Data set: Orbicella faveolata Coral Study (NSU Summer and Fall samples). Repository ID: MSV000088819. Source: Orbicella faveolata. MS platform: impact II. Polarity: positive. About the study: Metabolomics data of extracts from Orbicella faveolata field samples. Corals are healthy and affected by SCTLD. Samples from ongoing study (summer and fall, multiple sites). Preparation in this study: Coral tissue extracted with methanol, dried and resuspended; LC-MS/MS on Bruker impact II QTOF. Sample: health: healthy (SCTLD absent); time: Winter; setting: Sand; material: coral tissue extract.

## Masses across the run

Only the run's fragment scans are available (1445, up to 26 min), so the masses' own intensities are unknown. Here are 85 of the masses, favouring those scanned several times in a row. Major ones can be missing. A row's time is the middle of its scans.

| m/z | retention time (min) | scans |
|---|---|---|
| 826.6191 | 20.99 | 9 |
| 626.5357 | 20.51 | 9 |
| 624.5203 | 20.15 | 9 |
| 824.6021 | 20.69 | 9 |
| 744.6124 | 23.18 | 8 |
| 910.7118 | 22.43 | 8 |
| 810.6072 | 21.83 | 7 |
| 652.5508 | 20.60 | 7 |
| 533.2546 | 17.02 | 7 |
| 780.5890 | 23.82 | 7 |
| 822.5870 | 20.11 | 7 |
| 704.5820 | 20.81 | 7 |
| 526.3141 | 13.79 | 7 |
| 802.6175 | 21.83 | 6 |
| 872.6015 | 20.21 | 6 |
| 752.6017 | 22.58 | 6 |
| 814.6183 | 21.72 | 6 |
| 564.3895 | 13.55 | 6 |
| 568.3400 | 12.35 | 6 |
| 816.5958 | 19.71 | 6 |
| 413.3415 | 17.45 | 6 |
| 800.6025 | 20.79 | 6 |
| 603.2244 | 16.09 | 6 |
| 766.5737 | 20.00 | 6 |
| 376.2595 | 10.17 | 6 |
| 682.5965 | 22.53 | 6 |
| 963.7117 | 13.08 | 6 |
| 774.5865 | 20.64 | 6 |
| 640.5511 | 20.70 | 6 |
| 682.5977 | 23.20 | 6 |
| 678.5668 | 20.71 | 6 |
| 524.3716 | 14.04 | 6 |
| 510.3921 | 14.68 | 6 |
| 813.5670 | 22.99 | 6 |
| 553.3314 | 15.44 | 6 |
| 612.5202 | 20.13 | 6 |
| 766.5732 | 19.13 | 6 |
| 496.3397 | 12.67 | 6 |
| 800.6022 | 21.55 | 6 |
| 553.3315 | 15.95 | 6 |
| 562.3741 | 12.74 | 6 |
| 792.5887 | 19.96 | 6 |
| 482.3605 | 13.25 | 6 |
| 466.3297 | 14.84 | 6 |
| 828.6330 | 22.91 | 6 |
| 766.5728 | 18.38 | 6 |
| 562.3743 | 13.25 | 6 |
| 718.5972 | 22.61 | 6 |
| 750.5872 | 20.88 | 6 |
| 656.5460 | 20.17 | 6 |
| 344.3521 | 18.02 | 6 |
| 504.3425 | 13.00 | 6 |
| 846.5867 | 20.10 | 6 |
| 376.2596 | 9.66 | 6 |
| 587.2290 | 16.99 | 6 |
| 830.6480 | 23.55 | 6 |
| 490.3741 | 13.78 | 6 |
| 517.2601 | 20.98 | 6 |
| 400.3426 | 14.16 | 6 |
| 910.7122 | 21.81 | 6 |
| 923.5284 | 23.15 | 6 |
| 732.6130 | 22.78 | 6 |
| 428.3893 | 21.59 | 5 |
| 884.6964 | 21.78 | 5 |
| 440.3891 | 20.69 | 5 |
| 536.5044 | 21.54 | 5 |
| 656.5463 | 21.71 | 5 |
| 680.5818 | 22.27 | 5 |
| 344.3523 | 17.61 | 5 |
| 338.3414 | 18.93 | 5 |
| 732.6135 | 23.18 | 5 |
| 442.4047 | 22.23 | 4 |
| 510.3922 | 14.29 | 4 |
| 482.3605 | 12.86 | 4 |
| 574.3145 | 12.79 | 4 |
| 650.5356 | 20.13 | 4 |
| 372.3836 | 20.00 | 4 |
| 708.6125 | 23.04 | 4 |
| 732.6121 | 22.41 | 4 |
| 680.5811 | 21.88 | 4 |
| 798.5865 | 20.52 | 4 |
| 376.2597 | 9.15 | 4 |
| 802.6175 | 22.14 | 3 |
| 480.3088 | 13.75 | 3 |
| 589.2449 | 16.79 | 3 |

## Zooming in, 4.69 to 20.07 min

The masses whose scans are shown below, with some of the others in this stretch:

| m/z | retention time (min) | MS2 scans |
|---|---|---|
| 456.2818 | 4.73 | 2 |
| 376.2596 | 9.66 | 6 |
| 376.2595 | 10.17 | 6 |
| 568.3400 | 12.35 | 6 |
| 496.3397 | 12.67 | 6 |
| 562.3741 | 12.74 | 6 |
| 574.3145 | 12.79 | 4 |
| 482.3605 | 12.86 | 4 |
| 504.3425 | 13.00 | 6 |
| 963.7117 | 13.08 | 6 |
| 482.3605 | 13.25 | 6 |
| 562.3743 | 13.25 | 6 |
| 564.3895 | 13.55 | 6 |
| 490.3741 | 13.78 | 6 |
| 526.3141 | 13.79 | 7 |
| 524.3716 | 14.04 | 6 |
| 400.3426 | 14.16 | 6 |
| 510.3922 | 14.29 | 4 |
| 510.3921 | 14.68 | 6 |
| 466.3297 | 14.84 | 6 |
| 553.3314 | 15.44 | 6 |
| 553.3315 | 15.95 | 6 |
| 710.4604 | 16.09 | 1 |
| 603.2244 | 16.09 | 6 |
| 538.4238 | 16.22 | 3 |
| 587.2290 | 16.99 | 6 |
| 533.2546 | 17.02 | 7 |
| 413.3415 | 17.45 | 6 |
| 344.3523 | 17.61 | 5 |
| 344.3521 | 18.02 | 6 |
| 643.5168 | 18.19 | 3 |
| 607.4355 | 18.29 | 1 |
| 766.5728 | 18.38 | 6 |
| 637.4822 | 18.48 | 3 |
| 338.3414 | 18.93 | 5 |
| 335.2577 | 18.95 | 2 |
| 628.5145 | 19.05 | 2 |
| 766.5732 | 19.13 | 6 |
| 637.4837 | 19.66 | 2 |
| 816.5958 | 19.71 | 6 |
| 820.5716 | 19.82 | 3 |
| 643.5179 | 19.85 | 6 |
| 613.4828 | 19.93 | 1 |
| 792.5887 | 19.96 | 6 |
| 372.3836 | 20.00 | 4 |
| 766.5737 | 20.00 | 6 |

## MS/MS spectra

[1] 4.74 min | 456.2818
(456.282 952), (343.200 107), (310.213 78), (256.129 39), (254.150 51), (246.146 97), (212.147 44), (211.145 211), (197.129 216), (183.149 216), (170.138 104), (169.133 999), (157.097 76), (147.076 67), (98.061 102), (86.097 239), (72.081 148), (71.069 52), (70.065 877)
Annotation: Fragments: 169.133 C9H17N2O+, 86.097 C5H12N+, 70.065 C4H8N+. Ion C21H38N5O6+, likely [M+H]+ of C21H37N5O6; structure open. Confidence 1.00. Class: Polypeptides.

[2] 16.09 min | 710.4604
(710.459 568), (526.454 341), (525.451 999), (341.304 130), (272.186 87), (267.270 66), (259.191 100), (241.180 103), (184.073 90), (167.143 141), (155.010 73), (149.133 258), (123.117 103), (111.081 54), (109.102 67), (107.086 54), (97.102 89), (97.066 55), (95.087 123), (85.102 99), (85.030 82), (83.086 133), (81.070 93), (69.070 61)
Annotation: Assigned product ions: 525.451 C32H61O5+, 167.143 C11H19O+, 149.133 C11H17+, 123.117 C9H15+, 95.087 C7H11+, 83.086 C6H11+. Ion formula C35H69NO11P+; adduct and structure open. Confidence 0.94.

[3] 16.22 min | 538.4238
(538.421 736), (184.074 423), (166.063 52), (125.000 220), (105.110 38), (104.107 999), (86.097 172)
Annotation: Fragments: 166.063 C5H13NO3P+, 125.000 C2H6O4P+, 104.107 C5H14NO+, 86.097 C5H12N+. Level 3: C28H60NO6P | [M+H]+ | LPC O-20:0 or isomer. (ether lysophosphatidylcholine)

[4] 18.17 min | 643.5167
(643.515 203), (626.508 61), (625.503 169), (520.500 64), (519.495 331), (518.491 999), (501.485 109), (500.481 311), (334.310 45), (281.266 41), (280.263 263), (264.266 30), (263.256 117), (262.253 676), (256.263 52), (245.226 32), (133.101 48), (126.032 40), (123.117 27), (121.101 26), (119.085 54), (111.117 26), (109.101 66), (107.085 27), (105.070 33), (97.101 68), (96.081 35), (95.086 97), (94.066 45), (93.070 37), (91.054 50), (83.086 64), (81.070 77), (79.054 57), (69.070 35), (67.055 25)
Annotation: Fragments: 280.263 C18H34NO+, 262.253 C18H32N+, 95.086 C7H11+, 81.070 C6H9+. Ion C36H72N2O5P+, likely [M+H]+ of C36H71N2O5P; structure open.

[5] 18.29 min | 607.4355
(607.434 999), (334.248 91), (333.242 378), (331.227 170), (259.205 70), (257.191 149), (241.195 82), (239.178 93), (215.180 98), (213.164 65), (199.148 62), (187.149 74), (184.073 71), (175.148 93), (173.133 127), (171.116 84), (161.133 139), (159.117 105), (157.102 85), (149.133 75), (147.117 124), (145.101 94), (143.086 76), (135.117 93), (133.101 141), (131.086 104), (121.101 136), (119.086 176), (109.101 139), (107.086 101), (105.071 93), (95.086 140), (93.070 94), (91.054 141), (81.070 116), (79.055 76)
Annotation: Fragment formulas: 333.242 C21H33O3+, 331.227 C21H31O3+, 257.191 C18H25O+, 119.086 C9H11+. Tentative composition C39H59O5+.

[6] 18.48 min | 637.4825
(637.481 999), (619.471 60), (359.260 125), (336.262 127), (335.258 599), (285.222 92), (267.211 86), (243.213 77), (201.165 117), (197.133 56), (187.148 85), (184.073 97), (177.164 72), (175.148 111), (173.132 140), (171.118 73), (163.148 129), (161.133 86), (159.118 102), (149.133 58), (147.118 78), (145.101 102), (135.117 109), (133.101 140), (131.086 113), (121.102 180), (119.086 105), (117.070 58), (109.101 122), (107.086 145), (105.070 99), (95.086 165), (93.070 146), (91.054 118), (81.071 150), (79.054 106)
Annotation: Assigned ions: 335.258 C21H35O3+, 121.102 C9H13+. Ion C41H65O5+, likely [M+H]+ of C41H64O5; structure open. Confidence 0.92. Class: Glycerolipids.

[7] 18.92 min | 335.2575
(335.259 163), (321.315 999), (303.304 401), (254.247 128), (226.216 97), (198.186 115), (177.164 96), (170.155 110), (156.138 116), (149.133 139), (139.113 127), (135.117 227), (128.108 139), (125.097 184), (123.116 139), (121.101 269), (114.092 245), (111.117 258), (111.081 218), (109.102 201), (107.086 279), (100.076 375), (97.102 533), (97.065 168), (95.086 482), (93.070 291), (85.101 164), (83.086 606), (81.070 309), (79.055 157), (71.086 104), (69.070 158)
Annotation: By mass alone: 100.076 C5H10NO+, 97.102 C7H13+, 95.086 C7H11+, 83.086 C6H11+, 81.070 C6H9+.

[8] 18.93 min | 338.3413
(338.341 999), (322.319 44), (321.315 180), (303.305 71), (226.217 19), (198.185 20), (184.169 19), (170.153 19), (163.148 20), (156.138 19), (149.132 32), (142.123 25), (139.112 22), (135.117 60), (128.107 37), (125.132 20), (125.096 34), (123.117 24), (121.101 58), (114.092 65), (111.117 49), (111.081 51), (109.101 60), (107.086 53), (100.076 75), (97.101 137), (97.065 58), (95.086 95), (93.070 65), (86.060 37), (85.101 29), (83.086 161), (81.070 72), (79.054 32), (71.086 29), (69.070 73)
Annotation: Precursor loses NH3 to 321.315, H2O + NH3 to 303.305. Peaks explained: 321.315 C22H41O+, 83.086 C6H11+. Ion C22H44NO+, likely [M+H]+ of C22H43NO; structure open. Confidence 0.96. Class: Fatty Acyls.

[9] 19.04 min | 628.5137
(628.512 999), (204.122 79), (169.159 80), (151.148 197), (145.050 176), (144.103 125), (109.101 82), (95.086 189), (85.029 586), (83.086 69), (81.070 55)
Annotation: Formula candidates: C36H70NO7+, score 0.85. If C36H70NO7+: assigned product ions: 151.148 C11H19+, 95.086 C7H11+, 85.029 C4H5O2+.

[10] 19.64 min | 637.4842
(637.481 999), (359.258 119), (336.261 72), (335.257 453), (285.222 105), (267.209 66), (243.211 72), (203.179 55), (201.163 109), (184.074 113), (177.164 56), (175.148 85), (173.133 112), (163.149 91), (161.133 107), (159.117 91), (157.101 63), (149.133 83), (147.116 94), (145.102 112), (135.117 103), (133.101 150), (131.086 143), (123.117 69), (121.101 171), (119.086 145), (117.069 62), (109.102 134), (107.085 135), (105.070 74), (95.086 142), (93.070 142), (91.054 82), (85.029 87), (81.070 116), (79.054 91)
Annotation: Assigned ions: 335.257 C21H35O3+, 133.101 C10H13+, 121.101 C9H13+. Ion C41H65O5+, likely [M+H]+ of C41H64O5; structure open. Confidence 0.91. Class: Glycerolipids.

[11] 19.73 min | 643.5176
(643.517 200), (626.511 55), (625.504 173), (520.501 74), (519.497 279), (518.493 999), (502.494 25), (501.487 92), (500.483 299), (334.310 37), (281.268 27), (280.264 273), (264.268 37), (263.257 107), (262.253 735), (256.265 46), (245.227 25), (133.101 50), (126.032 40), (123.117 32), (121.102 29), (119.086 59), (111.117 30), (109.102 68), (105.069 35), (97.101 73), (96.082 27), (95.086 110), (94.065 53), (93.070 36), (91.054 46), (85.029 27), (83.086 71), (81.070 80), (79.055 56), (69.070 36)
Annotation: Fragment formulas: 518.493 C34H64NO2+, 500.483 C34H62NO+, 280.264 C18H34NO+, 262.253 C18H32N+, 95.086 C7H11+, 81.070 C6H9+. Ion C36H72N2O5P+, likely [M+H]+ of C36H71N2O5P; structure open. Confidence 0.70.
Ranked candidates for C36H71N2O5P [M+H]+: CCCCCCCCCC=CCCC=CC(O)C(COP(=O)(O)CCN)NC(=O)CCCCCCCCCCCCCCC: 57% | none of these: 43%

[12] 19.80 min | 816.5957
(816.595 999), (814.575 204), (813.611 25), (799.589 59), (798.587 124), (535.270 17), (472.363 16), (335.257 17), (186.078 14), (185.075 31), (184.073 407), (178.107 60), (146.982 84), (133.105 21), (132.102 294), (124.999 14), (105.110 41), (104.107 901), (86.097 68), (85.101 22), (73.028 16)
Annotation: Precursor loses H2O to 798.587. By mass alone: 104.107 C5H14NO+, 86.097 C5H12N+. Often a marker: 104.107 (choline); isomers are possible.

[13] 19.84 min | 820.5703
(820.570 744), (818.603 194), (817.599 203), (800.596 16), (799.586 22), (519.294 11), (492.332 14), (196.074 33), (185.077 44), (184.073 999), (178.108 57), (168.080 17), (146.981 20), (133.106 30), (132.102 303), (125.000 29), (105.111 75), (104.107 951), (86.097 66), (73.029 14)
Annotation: By mass alone: 132.102 C6H14NO2+, 104.107 C5H14NO+, 86.097 C5H12N+. Often a marker: 104.107 (choline); isomers are possible. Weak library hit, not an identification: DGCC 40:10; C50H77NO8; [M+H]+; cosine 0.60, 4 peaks.

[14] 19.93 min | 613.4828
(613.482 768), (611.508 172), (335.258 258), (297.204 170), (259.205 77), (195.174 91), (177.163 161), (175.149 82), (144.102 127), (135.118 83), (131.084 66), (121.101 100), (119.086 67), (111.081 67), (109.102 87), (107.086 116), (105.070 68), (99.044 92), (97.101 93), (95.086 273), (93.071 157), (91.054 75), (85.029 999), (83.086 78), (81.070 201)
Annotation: Assigned ions: 335.258 C21H35O3+, 95.086 C7H11+, 85.029 C4H5O2+, 81.070 C6H9+. Tentative composition C39H65O5+. Confidence 0.79.

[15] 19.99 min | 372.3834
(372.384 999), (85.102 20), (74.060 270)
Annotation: Assigned product ions: 85.102 C6H13+, 74.060 C3H8NO+. Ion C23H50NO2+, likely [M+H]+ of C23H49NO2; structure open. Confidence 0.99.

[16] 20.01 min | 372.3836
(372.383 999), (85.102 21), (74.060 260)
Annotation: Fragment formulas: 85.102 C6H13+, 74.060 C3H8NO+. Ion C23H50NO2+, likely [M+H]+ of C23H49NO2; structure open. Confidence 0.99.

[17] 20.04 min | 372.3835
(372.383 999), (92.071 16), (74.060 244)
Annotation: Fragment formulas: 92.071 C3H10NO2+, 74.060 C3H8NO+. Ion C23H50NO2+, likely [M+H]+ of C23H49NO2; structure open. Confidence 0.99.

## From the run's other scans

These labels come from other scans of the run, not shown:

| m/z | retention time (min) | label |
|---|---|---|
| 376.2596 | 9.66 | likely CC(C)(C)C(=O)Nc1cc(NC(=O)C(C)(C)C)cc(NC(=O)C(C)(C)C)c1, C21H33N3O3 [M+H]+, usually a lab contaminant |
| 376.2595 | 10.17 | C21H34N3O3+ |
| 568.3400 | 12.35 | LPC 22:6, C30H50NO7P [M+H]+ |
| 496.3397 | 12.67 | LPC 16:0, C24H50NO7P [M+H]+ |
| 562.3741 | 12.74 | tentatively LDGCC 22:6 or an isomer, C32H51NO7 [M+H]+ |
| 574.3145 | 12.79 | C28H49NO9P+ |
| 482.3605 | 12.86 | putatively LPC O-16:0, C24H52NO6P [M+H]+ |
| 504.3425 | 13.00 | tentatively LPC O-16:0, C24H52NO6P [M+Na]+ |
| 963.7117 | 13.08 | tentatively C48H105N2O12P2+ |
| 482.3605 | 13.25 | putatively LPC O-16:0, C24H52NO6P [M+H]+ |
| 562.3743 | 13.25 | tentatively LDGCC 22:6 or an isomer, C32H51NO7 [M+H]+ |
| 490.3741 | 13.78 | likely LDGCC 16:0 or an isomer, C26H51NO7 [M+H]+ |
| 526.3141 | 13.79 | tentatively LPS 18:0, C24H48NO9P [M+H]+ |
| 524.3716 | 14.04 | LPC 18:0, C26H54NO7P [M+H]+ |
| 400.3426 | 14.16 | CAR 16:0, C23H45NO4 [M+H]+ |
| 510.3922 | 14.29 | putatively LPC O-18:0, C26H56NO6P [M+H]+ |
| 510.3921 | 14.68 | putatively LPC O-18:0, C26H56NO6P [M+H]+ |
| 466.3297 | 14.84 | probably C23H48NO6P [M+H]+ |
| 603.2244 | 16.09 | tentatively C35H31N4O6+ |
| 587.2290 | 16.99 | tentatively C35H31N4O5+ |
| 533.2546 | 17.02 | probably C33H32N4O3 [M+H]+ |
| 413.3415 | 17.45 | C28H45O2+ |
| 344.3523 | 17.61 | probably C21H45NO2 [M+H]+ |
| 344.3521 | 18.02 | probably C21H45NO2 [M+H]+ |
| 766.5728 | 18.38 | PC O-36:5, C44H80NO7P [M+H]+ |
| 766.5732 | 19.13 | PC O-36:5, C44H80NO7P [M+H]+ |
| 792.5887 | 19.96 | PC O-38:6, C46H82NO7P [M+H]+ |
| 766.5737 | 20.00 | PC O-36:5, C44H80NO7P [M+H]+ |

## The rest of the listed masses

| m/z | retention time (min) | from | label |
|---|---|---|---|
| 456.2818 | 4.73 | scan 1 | probably C21H37N5O6 [M+H]+ |
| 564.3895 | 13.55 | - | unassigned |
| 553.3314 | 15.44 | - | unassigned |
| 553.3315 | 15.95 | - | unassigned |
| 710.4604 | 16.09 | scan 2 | C35H69NO11P+ |
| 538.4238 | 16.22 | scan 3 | tentatively LPC O-20:0 or an isomer, C28H60NO6P [M+H]+ |
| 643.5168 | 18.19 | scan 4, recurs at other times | probably C36H71N2O5P [M+H]+ (perhaps background, or a peak's tail) |
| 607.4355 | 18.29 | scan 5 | tentatively C39H59O5+ |
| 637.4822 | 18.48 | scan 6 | probably C41H64O5 [M+H]+ |
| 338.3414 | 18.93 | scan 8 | probably C22H43NO [M+H]+ |
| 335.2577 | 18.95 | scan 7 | unassigned |
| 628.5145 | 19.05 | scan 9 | unassigned |
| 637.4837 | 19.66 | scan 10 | probably C41H64O5 [M+H]+ |
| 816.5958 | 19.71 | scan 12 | unassigned |
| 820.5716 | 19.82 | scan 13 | unassigned |
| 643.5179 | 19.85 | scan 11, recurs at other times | probably C36H71N2O5P [M+H]+ (perhaps background, or a peak's tail) |
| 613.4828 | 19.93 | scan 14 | tentatively C39H65O5+ |
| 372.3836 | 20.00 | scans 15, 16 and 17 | probably C23H49NO2 [M+H]+ |